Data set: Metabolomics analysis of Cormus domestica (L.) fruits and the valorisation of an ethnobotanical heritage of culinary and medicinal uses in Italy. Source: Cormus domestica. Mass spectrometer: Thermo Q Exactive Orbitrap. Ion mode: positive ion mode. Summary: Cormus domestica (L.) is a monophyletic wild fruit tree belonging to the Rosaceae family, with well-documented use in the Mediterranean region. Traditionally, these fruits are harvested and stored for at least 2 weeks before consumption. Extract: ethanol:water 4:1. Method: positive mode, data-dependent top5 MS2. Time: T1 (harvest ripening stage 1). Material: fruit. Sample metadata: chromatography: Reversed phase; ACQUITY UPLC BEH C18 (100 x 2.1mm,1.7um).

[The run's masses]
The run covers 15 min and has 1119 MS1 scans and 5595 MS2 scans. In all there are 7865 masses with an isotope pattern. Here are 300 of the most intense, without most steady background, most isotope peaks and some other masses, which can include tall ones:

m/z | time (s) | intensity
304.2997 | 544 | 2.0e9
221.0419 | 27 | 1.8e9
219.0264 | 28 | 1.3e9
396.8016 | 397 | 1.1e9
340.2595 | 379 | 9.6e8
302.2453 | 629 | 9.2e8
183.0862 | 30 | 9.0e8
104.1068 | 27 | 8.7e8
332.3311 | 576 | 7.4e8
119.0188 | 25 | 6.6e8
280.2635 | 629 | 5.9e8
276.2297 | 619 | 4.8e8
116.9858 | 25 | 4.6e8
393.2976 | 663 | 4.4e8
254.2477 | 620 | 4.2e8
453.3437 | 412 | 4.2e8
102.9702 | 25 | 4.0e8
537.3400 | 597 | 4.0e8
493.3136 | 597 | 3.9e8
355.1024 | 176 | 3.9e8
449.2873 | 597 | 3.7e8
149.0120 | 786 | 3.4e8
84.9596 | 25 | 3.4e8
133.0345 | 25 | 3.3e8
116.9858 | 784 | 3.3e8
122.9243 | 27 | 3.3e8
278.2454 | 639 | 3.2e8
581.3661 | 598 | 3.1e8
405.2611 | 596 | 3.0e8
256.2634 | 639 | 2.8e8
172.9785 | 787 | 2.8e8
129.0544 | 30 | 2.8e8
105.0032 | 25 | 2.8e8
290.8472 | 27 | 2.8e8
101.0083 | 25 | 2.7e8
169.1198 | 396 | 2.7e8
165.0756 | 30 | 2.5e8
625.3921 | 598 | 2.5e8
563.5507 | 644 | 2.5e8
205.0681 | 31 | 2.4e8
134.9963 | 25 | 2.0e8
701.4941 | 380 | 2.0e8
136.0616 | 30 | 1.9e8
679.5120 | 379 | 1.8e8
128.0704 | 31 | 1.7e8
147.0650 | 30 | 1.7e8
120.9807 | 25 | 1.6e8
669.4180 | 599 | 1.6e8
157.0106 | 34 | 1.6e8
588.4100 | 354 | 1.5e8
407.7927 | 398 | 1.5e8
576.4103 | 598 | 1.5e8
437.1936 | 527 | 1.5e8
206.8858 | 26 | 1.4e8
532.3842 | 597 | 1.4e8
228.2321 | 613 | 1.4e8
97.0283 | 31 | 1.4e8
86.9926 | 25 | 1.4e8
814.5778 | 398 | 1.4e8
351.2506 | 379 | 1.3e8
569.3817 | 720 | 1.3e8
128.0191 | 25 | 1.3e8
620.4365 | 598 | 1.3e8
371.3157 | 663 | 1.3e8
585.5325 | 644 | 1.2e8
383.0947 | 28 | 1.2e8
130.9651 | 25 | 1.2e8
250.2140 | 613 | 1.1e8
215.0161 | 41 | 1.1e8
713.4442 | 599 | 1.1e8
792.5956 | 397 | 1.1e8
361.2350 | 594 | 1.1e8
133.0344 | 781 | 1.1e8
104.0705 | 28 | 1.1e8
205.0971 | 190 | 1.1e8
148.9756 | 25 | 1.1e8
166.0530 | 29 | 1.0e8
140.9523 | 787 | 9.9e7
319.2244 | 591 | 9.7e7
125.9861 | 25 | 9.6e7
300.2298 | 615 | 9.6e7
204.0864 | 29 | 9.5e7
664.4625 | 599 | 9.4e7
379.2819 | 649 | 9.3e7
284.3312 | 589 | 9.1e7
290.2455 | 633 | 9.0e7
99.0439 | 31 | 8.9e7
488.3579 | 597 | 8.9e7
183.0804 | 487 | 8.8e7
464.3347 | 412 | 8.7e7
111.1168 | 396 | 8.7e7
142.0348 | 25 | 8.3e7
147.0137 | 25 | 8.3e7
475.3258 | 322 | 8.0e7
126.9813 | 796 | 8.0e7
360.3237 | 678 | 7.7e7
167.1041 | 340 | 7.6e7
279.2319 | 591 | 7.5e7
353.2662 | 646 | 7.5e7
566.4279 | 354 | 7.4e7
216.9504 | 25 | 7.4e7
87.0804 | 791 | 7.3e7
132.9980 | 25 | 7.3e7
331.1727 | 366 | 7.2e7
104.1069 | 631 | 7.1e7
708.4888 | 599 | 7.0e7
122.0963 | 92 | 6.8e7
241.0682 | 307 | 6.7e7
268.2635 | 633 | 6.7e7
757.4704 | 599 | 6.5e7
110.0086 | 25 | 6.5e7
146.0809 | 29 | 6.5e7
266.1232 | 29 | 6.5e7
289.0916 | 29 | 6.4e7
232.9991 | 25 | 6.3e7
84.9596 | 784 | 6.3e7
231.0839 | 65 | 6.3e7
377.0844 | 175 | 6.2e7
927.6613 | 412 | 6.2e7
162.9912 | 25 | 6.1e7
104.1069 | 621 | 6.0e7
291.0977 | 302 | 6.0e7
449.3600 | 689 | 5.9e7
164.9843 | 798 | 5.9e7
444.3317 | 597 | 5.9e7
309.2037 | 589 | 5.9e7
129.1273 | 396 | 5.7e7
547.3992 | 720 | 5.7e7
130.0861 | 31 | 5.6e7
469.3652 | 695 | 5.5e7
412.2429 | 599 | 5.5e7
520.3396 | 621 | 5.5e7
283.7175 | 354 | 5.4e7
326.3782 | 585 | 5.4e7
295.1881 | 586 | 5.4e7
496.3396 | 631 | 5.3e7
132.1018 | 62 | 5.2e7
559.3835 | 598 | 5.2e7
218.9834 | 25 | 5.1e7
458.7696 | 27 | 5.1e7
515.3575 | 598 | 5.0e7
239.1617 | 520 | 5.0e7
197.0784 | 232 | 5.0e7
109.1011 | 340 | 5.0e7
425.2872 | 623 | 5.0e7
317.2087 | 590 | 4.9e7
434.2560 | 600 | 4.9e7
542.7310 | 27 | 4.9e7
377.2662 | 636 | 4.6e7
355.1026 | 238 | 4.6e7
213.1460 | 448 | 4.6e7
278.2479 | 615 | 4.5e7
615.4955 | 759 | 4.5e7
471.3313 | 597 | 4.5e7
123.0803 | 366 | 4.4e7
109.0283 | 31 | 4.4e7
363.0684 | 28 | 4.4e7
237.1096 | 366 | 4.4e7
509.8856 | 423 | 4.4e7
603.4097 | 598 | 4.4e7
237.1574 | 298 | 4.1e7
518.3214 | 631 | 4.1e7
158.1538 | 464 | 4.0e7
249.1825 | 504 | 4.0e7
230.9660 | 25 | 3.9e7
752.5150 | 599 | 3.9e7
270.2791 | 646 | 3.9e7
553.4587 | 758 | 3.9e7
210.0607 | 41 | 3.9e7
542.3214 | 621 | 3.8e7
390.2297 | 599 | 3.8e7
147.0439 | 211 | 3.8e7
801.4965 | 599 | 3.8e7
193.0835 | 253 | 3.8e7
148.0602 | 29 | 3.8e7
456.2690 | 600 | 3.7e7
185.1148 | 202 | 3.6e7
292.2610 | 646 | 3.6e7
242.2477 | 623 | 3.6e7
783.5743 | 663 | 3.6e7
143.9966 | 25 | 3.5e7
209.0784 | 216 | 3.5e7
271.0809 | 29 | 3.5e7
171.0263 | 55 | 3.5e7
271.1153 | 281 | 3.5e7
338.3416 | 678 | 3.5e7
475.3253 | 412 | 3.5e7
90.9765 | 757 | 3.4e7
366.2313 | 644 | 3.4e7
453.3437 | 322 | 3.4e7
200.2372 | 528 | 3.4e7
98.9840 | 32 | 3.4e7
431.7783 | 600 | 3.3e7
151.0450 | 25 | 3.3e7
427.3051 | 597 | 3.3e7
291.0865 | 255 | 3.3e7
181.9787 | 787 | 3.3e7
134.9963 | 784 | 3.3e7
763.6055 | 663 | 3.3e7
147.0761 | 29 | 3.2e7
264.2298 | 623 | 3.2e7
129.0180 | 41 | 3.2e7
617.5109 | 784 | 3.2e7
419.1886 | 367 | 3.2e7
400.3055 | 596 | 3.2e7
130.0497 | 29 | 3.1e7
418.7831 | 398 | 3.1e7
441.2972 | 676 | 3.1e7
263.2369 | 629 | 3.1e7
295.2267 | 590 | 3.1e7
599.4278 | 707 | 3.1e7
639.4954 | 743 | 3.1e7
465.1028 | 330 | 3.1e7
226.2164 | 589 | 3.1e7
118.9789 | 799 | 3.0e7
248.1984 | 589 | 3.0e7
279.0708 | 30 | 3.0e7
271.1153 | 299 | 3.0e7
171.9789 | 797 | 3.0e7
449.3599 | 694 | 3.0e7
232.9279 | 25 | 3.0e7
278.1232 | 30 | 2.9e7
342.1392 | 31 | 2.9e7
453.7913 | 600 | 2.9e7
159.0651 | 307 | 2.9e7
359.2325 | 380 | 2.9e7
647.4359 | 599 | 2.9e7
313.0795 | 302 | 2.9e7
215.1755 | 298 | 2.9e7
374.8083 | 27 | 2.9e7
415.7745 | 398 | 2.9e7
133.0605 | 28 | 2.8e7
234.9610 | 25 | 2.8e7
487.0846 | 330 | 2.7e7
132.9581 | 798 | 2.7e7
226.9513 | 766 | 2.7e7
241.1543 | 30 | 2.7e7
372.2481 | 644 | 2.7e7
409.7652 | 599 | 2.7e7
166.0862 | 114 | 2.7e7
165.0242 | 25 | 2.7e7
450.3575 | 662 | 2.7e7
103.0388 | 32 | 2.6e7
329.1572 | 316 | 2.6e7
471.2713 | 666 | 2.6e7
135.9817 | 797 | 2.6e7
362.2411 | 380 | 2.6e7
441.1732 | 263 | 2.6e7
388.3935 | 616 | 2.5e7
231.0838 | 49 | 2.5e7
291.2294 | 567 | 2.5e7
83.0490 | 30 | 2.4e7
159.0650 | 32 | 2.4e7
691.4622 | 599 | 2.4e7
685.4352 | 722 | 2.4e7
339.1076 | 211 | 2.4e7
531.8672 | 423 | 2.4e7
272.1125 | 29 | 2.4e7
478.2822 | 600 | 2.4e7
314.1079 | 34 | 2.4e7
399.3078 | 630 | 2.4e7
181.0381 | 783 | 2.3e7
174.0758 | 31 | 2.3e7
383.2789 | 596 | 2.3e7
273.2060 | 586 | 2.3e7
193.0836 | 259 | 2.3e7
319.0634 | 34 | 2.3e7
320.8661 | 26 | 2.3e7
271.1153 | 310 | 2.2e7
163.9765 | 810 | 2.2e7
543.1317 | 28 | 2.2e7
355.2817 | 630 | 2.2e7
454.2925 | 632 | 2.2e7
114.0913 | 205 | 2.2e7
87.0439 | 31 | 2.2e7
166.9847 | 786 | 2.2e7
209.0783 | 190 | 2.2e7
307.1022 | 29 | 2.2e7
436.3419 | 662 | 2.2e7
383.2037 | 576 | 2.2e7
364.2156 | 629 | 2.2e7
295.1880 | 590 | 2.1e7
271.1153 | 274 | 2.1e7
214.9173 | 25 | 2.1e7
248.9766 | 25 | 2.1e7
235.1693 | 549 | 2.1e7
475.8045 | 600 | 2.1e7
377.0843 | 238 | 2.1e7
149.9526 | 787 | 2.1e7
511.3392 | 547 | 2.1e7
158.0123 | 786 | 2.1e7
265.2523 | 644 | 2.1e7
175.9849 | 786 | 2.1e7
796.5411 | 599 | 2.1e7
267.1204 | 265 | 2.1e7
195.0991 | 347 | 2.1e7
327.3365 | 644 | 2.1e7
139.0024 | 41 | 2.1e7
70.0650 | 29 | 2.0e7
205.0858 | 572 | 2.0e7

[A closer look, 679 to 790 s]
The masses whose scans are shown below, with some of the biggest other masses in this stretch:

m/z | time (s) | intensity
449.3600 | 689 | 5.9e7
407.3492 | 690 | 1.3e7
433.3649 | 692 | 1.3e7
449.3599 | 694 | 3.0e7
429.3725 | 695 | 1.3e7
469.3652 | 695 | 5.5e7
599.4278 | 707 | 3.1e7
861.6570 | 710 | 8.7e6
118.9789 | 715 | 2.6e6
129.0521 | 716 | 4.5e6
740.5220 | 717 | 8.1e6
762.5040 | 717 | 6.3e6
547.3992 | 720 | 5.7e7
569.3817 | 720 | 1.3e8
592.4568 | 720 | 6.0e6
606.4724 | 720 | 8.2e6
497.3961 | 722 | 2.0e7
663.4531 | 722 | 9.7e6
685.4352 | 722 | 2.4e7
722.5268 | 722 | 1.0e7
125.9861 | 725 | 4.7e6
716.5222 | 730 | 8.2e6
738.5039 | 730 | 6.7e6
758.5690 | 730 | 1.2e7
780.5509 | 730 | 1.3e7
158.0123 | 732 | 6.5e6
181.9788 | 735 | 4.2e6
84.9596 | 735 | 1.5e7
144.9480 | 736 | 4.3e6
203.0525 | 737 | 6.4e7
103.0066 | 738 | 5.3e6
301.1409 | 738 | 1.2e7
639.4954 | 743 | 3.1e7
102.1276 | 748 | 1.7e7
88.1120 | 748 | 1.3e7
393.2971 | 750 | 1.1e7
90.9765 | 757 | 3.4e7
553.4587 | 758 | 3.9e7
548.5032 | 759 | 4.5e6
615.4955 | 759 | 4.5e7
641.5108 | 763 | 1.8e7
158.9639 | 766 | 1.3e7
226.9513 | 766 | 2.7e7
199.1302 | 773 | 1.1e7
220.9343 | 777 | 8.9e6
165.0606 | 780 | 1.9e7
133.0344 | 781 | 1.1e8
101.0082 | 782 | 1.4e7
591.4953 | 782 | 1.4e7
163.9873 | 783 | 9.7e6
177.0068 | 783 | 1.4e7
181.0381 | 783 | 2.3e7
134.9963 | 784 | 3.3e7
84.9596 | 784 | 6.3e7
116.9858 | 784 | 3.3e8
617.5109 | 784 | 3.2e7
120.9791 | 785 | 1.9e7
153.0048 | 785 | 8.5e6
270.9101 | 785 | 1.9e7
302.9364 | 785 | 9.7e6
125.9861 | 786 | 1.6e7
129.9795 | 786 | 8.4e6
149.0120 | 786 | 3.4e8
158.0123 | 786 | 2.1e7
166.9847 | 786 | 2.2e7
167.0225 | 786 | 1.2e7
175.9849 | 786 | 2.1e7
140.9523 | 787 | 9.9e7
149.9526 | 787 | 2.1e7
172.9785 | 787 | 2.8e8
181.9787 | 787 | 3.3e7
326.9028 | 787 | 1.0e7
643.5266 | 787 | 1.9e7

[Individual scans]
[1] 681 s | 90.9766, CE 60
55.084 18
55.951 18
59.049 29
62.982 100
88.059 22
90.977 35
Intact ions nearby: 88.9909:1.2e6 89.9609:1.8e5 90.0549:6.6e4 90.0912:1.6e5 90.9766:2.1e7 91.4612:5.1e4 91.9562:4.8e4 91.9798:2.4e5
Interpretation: Reads as salt cluster ion. A better scan would help confirm this.

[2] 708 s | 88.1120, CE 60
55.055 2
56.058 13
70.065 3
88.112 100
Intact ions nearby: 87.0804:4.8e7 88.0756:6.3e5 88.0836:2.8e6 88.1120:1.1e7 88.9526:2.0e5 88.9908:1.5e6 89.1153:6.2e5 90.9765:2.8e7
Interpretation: Best ion formula, uncertain: C5H14N+.

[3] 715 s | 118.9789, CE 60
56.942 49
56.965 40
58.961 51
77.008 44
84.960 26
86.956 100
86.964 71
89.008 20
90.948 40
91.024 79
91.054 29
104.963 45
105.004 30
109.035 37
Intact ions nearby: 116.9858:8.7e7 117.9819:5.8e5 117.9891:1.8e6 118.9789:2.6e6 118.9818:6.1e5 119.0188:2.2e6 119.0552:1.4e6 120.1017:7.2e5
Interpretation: Reads as inorganic or metal-containing ion. The spectrum may be mixed.

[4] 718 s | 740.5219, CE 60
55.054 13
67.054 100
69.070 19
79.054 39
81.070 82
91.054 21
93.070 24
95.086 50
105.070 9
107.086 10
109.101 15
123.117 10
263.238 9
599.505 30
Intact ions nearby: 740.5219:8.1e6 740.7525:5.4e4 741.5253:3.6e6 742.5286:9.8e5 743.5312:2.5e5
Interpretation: Composition C41H75NO8P+; not identified further. Class: Glycerophospholipids.
Assigned peaks: 55.054: C4H7+; 67.054: C5H7+; 69.070: C5H9+; 79.054: C6H7+; 81.070: C6H9+; 91.054: C7H7+; 93.070: C7H9+; 95.086: C7H11+; 105.070: C8H9+; 107.086: C8H11+; 109.101: C8H13+; 123.117: C9H15+; 263.238: C18H31O+; 599.505: C39H67O4+

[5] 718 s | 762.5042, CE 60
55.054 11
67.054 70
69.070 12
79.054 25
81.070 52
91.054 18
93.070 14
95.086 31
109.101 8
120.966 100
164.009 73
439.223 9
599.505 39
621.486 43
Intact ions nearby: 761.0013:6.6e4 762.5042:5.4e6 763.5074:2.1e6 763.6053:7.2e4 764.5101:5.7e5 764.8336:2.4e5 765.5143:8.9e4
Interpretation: Composition C41H74NNaO8P+; not identified further. Class: Glycerophospholipids.
Assigned peaks: 55.054: C4H7+; 67.054: C5H7+; 69.070: C5H9+; 79.054: C6H7+; 81.070: C6H9+; 91.054: C7H7+; 93.070: C7H9+; 95.086: C7H11+; 109.101: C8H13+; 164.009: C2H8NNaO4P+; 439.223: C21H37NaO6P+; 599.505: C39H67O4+; 621.486: C39H66NaO4+

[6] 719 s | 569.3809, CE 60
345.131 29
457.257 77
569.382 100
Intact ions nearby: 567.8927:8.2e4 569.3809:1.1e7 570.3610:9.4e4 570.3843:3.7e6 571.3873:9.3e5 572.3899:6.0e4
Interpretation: Ion C33H54NaO6+, likely [M+Na]+ of C33H54O6; structure open. Class: Benzene and substituted derivatives.
Assigned peaks: 345.131: C17H22NaO6+; 457.257: C25H38NaO6+; 569.382: C33H54NaO6+ (precursor)
Structure candidates for C33H54O6 [M+Na]+, most likely first: trioctyl benzene-1,2,4-tricarboxylate, CCCCCCCCOC(=O)c1ccc(C(=O)OCCCCCCCC)c(C(=O)OCCCCCCCC)c1: 0.12; Tris(2-ethylhexyl)trimellitate, CCCCC(CC)COC(=O)c1ccc(C(=O)OCC(CC)CCCC)c(C(=O)OCC(CC)CCCC)c1: 0.11; trioctan-2-yl benzene-1,2,4-tricarboxylate, CCCCCCC(C)OC(=O)c1ccc(C(=O)OC(C)CCCCCC)c(C(=O)OC(C)CCCCCC)c1: 0.07; tris(6-methylheptyl) benzene-1,2,4-tricarboxylate, CC(C)CCCCCOC(=O)c1ccc(C(=O)OCCCCCC(C)C)c(C(=O)OCCCCCC(C)C)c1: 0.05; none of these: 0.65

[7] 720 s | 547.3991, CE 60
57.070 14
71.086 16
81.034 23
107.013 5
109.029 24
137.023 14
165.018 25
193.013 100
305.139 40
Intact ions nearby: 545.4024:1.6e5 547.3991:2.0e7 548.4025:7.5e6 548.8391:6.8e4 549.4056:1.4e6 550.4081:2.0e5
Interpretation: Appears at about the same time as scan 6, and the two masses fit one molecule, C33H54O6, as [M+Na]+ there and [M+H]+ here. The ion is then C33H55O6+.
Assigned peaks: 57.070: C4H9+; 71.086: C5H11+; 81.034: C5H5O+; 109.029: C6H5O2+; 137.023: C7H5O3+; 165.018: C8H5O4+; 193.013: C9H5O5+; 305.139: C17H21O5+
Structure candidates for C33H54O6 [M+H]+, most likely first: Tris(2-ethylhexyl)trimellitate, CCCCC(CC)COC(=O)c1ccc(C(=O)OCC(CC)CCCC)c(C(=O)OCC(CC)CCCC)c1: 0.29; trioctyl benzene-1,2,4-tricarboxylate, CCCCCCCCOC(=O)c1ccc(C(=O)OCCCCCCCC)c(C(=O)OCCCCCCCC)c1: 0.29; tris(6-methylheptyl) benzene-1,2,4-tricarboxylate, CC(C)CCCCCOC(=O)c1ccc(C(=O)OCCCCCC(C)C)c(C(=O)OCCCCCC(C)C)c1: 0.09; tris(3-ethyl-2-methylpentyl) benzene-1,2,4-tricarboxylate, CCC(CC)C(C)COC(=O)c1ccc(C(=O)OCC(C)C(CC)CC)c(C(=O)OCC(C)C(CC)CC)c1: 0.03; none of these: 0.30

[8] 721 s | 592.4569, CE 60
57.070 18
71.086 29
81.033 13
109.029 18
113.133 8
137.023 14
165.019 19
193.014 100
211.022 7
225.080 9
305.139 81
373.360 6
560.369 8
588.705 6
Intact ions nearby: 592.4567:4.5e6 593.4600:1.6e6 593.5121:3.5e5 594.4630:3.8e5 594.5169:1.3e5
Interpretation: Ion C35H62NO6+, likely [M+NH4]+ of C35H58O6; structure open. Class: Benzene and substituted derivatives.
Assigned peaks: 57.070: C4H9+; 71.086: C5H11+; 81.033: C5H5O+; 109.029: C6H5O2+; 113.133: C8H17+; 137.023: C7H5O3+; 165.019: C8H5O4+; 193.014: C9H5O5+; 305.139: C17H21O5+
Structure candidates for C35H58O6 [M+NH4]+, most likely first: CC(C)CCCCCCCOC(=O)c1cc(C(=O)OCCCCCC(C)C)ccc1C(=O)OCCCCCC(C)C: 0.19; CC(C)CCCCCCCOC(=O)c1ccc(C(=O)OCCCCCC(C)C)cc1C(=O)OCCCCCC(C)C: 0.15; CC(C)CCCCCCCOC(=O)c1ccc(C(=O)OCCCCCC(C)C)c(C(=O)OCCCCCC(C)C)c1: 0.11; none of these: 0.55

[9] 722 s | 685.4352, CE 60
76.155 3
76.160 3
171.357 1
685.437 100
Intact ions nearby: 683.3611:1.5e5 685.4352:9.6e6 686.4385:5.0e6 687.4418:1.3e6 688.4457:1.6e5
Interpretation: Composition C42H63NaO4P+; not identified further. Another ion of the same compound would help confirm this.

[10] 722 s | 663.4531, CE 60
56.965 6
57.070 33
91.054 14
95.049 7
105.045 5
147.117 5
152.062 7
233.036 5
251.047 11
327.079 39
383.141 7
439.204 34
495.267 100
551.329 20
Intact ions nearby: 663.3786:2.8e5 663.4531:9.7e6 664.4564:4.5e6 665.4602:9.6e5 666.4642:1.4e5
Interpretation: Tentative formulas, best first: C42H64O4P+ 0.65. If right, neutral C42H63O4P, [M+H]+. If C42H64O4P+: fragments: 551.329 C34H48O4P+, 495.267 C30H40O4P+, 439.204 C26H32O4P+, 383.141 C22H24O4P+, 327.079 C18H16O4P+, 251.047 C12H12O4P+, 233.036 C12H10O3P+, 147.117 C11H15+, 95.049 C6H7O+, 91.054 C7H7+, 57.070 C4H9+. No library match.

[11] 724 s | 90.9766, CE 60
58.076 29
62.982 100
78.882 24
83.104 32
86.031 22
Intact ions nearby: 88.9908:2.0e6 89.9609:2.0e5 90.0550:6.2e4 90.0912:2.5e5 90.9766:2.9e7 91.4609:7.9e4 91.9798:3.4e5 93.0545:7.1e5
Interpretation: Reads as salt cluster ion. A better scan would help confirm this.

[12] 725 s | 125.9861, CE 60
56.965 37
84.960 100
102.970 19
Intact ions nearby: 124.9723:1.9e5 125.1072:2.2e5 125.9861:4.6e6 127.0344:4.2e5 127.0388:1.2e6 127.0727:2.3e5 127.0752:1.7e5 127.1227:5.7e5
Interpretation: Likely calcium adduct ion: CaC3H4NO2+.

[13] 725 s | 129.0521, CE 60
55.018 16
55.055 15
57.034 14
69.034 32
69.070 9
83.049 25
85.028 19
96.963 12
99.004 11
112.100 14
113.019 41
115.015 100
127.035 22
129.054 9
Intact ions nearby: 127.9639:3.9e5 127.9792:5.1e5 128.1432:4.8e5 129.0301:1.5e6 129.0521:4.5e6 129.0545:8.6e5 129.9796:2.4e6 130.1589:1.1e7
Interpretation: Best ion formula, uncertain: C4H10NaO3+. Much of the strong signal is not assigned to this ion.

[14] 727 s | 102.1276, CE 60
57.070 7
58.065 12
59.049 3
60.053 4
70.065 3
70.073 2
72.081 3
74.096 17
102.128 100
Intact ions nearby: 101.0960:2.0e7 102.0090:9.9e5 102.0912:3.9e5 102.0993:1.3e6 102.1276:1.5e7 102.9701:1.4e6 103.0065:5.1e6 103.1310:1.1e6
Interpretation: Tentatively Triethylamine, CCN(CC)CC (C6H15N, [M+H]+). Class: Organonitrogen compounds.
Assigned peaks: 57.070: C4H9+ (C2H7N lost); 58.065: C3H8N+ (C3H8 lost); 72.081: C4H10N+ (C2H6 lost); 74.096: C4H12N+ (C2H4 lost); 102.128: C6H16N+ (precursor)
Structure candidates for C6H15N [M+H]+, most likely first: Triethylamine, CCN(CC)CC: 0.62; none of these: 0.38

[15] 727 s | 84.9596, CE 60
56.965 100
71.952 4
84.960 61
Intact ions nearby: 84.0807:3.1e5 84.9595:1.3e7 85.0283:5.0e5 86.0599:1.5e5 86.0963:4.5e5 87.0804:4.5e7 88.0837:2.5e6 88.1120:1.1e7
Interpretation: Reads as inorganic or metal-containing ion.

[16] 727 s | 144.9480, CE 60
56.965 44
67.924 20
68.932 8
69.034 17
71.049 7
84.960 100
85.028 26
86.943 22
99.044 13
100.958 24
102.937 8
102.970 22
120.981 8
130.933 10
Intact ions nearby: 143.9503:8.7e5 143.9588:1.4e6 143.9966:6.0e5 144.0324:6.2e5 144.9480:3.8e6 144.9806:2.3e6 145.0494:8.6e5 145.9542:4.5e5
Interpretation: Reads as inorganic or metal-containing ion.

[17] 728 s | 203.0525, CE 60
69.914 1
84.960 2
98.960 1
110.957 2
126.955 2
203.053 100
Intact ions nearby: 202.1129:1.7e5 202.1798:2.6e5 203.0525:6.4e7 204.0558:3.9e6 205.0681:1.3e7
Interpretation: Reads as inorganic or metal-containing ion. A better scan would help confirm this.

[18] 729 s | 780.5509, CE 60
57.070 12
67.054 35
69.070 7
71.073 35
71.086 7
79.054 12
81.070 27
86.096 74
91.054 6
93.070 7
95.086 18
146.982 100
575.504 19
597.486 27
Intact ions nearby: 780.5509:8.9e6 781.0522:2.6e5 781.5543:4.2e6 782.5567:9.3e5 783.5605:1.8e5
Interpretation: Ion C42H80NNaO8P+, likely [M+Na]+ of C42H80NO8P; structure open. Class: Glycerophospholipids.
Assigned peaks: 57.070: C4H9+; 67.054: C5H7+; 69.070: C5H9+; 71.086: C5H11+; 79.054: C6H7+; 81.070: C6H9+; 86.096: C5H12N+; 91.054: C7H7+; 93.070: C7H9+; 95.086: C7H11+; 146.982: C2H5NaO4P+; 575.504: C37H67O4+

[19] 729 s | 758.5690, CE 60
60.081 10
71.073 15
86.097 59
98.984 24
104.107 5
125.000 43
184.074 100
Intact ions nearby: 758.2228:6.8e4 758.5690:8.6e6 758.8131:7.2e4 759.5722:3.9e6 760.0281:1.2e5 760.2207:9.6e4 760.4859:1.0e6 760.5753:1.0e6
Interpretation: Comes out with scan 18, and the two masses fit one molecule, C42H80NO8P, as [M+Na]+ there and [M+H]+ here. [M+H]+ of PC 34:2, C42H80NO8P (rule-based lipid annotation).
Assigned peaks: 60.081: C3H10N+; 86.097: C5H12N+; 98.984: H4O4P+; 104.107: C5H14NO+; 125.000: C2H6O4P+; 184.074: C5H15NO4P+

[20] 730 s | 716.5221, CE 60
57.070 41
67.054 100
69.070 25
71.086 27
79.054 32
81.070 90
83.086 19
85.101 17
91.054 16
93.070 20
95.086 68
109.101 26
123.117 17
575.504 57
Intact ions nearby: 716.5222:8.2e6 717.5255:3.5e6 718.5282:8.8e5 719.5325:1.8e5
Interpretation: phosphatidylethanolamine; PE 34:2; C39H74NO8P; [M+H]+.
Assigned peaks: 57.070: C4H9+; 67.054: C5H7+; 69.070: C5H9+; 71.086: C5H11+; 79.054: C6H7+; 81.070: C6H9+; 83.086: C6H11+; 85.101: C6H13+; 91.054: C7H7+; 93.070: C7H9+; 95.086: C7H11+; 109.101: C8H13+; 123.117: C9H15+; 575.504: C37H67O4+

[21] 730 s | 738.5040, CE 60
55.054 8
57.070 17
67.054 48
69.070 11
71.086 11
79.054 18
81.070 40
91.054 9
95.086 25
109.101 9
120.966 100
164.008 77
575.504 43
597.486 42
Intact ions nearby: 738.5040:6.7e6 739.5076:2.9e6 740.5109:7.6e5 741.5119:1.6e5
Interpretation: Appears at about the same time as scan 20, and together they fit one molecule, C39H74NO8P, as [M+H]+ there and [M+Na]+ here. So this ion is probably C39H74NNaO8P+.
Assigned peaks: 55.054: C4H7+; 57.070: C4H9+; 67.054: C5H7+; 69.070: C5H9+; 71.086: C5H11+; 79.054: C6H7+; 81.070: C6H9+; 91.054: C7H7+; 95.086: C7H11+; 109.101: C8H13+; 164.008: C2H8NNaO4P+; 575.504: C37H67O4+; 597.486: C37H66NaO4+

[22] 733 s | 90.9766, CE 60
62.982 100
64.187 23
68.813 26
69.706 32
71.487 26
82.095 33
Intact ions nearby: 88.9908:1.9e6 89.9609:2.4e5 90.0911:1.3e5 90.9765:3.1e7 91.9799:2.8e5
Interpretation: Reads as salt cluster ion. A better scan would help confirm this.

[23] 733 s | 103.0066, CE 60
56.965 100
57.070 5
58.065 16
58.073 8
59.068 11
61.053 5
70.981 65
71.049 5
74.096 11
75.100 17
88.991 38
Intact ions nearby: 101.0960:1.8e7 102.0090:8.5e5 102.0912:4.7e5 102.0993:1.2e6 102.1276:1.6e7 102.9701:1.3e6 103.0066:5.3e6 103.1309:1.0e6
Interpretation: Likely calcium adduct ion: CaC2H7O2+.

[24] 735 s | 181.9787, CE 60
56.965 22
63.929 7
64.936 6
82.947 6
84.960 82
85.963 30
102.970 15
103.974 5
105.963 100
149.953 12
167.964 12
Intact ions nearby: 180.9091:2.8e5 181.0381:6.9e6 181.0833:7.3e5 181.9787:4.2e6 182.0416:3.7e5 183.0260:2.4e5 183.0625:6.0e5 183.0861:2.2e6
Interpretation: Reads as inorganic or metal-containing ion.

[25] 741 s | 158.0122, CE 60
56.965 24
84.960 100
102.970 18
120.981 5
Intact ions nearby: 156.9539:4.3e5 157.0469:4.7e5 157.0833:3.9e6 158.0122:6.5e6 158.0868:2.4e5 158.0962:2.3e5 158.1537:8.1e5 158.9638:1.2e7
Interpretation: Likely calcium adduct ion: CaC4H8NO3+.

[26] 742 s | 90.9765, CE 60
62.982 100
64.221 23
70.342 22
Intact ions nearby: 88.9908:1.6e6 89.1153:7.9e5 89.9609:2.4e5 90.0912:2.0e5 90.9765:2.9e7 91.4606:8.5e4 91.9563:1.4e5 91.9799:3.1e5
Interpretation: Reads as salt cluster ion. A better scan would help confirm this.

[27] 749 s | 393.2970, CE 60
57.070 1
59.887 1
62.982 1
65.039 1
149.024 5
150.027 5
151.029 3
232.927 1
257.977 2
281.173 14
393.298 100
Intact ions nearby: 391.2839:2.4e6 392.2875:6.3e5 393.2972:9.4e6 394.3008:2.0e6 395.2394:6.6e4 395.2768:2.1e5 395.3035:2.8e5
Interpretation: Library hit: Di(2-ethylhexyl) adipate; C22H42O4; [M+Na]+; CCCCC(CC)COC(=O)CCCCC(=O)OCC(CC)CCCC. Regioisomers cannot be ruled out by MS2. Compound class: Fatty Acyls.
Assigned peaks: 57.070: C4H9+ from *CCCC; 281.173: C14H26NaO4+; 393.298: C22H42NaO4+ (precursor)

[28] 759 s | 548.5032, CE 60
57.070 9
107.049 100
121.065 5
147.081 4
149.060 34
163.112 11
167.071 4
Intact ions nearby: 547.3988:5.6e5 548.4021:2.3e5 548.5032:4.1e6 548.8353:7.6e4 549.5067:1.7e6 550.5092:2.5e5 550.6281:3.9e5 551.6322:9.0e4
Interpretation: Composition C35H66NO3+; not identified further. Class: Fatty Acyls.
Assigned peaks: 57.070: C4H9+; 107.049: C7H7O+; 121.065: C8H9O+; 147.081: C10H11O+; 149.060: C9H9O2+; 163.112: C11H15O+; 167.071: C9H11O3+

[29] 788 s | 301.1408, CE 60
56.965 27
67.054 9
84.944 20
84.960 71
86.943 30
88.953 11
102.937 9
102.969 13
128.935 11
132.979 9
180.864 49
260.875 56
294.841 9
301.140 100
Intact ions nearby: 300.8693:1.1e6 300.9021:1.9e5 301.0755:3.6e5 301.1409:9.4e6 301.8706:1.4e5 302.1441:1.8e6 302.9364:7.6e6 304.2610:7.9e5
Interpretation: Composition C16H22NaO4+; not identified further. Possibly formed in the source. Much of the strong signal is not assigned to this ion.

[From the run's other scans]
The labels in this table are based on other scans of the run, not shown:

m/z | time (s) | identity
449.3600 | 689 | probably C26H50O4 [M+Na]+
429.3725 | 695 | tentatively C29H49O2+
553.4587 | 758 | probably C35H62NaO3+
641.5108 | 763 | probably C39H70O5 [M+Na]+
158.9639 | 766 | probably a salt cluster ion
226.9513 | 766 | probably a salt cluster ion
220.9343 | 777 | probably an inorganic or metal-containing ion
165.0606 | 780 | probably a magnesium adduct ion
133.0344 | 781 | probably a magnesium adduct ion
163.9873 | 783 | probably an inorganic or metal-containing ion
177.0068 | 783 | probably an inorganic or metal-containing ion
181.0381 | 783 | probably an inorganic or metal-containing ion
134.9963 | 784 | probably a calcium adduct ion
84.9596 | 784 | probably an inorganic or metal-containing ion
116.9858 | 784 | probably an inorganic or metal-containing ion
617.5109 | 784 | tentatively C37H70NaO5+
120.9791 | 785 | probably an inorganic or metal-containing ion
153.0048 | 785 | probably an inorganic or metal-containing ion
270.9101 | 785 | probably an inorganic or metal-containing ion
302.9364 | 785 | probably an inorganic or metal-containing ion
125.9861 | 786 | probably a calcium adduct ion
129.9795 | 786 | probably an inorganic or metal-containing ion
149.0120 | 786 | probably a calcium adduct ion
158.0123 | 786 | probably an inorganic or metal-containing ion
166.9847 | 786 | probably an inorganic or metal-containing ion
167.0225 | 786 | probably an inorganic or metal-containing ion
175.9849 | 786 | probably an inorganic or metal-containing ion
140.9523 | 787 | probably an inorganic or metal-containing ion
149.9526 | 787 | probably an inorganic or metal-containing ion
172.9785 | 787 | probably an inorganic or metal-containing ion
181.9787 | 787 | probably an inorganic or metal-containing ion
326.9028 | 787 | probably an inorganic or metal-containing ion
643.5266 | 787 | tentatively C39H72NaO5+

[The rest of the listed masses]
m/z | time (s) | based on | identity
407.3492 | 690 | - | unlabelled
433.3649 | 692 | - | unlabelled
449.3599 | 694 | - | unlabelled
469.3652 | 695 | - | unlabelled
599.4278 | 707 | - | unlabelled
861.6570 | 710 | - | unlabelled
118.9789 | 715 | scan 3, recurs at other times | probably an inorganic or metal-containing ion (perhaps background, or a peak's tail)
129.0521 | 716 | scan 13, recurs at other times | tentatively C4H10NaO3+ (the spectrum may be mixed) (perhaps background, or a peak's tail)
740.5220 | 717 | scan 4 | C41H75NO8P+
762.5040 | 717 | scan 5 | C41H74NNaO8P+
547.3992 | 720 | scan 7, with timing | probably [M+H]+ of the molecule that gives 569.3817 (C33H54O6)
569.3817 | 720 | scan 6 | probably C33H54O6 [M+Na]+
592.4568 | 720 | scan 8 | probably C35H58O6 [M+NH4]+
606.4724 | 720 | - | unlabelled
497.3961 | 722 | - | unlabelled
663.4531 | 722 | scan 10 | unlabelled
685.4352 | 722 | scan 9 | probably C42H63NaO4P+
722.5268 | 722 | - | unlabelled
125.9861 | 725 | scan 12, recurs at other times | probably a calcium adduct ion (perhaps background, or a peak's tail)
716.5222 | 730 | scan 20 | PE 34:2, C39H74NO8P [M+H]+
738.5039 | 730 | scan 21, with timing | probably [M+Na]+ of the molecule that gives 716.5222 (PE 34:2)
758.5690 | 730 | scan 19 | PC 34:2, C42H80NO8P [M+H]+
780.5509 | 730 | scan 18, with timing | probably [M+Na]+ of the molecule that gives 758.5690 (PC 34:2)
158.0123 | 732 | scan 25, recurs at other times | probably a calcium adduct ion (perhaps background, or a peak's tail)
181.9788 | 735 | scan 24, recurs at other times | probably an inorganic or metal-containing ion (perhaps background, or a peak's tail)
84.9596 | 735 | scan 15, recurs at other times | probably an inorganic or metal-containing ion (perhaps background, or a peak's tail)
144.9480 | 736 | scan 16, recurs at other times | probably an inorganic or metal-containing ion (perhaps background, or a peak's tail)
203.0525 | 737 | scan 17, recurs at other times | probably an inorganic or metal-containing ion (perhaps background, or a peak's tail)
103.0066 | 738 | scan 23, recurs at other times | probably a calcium adduct ion (perhaps background, or a peak's tail)
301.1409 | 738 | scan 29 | probably C16H22NaO4+ (the spectrum may be mixed)
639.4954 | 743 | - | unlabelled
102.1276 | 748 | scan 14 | tentatively Triethylamine, C6H15N [M+H]+, usually a lab contaminant
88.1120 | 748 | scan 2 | tentatively C5H14N+
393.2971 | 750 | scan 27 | putatively Di(2-ethylhexyl) adipate, C22H42O4 [M+Na]+, usually a lab contaminant
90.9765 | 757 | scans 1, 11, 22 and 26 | probably a salt cluster ion
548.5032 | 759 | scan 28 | C35H66NO3+
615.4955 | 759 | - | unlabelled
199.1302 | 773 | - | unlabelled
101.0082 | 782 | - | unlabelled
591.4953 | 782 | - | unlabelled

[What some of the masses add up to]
- At 720 s, 2 masses probably come from one molecule, C33H54O6: 569.3817 [M+Na]+ and 547.3992 [M+H]+.
- At 730 s, 2 masses probably come from one molecule, PC 34:2 (C42H80NO8P): 758.5690 [M+H]+ and 780.5509 [M+Na]+.
- At 730 s, 2 masses probably come from one molecule, PE 34:2 (C39H74NO8P): 716.5222 [M+H]+ and 738.5039 [M+Na]+.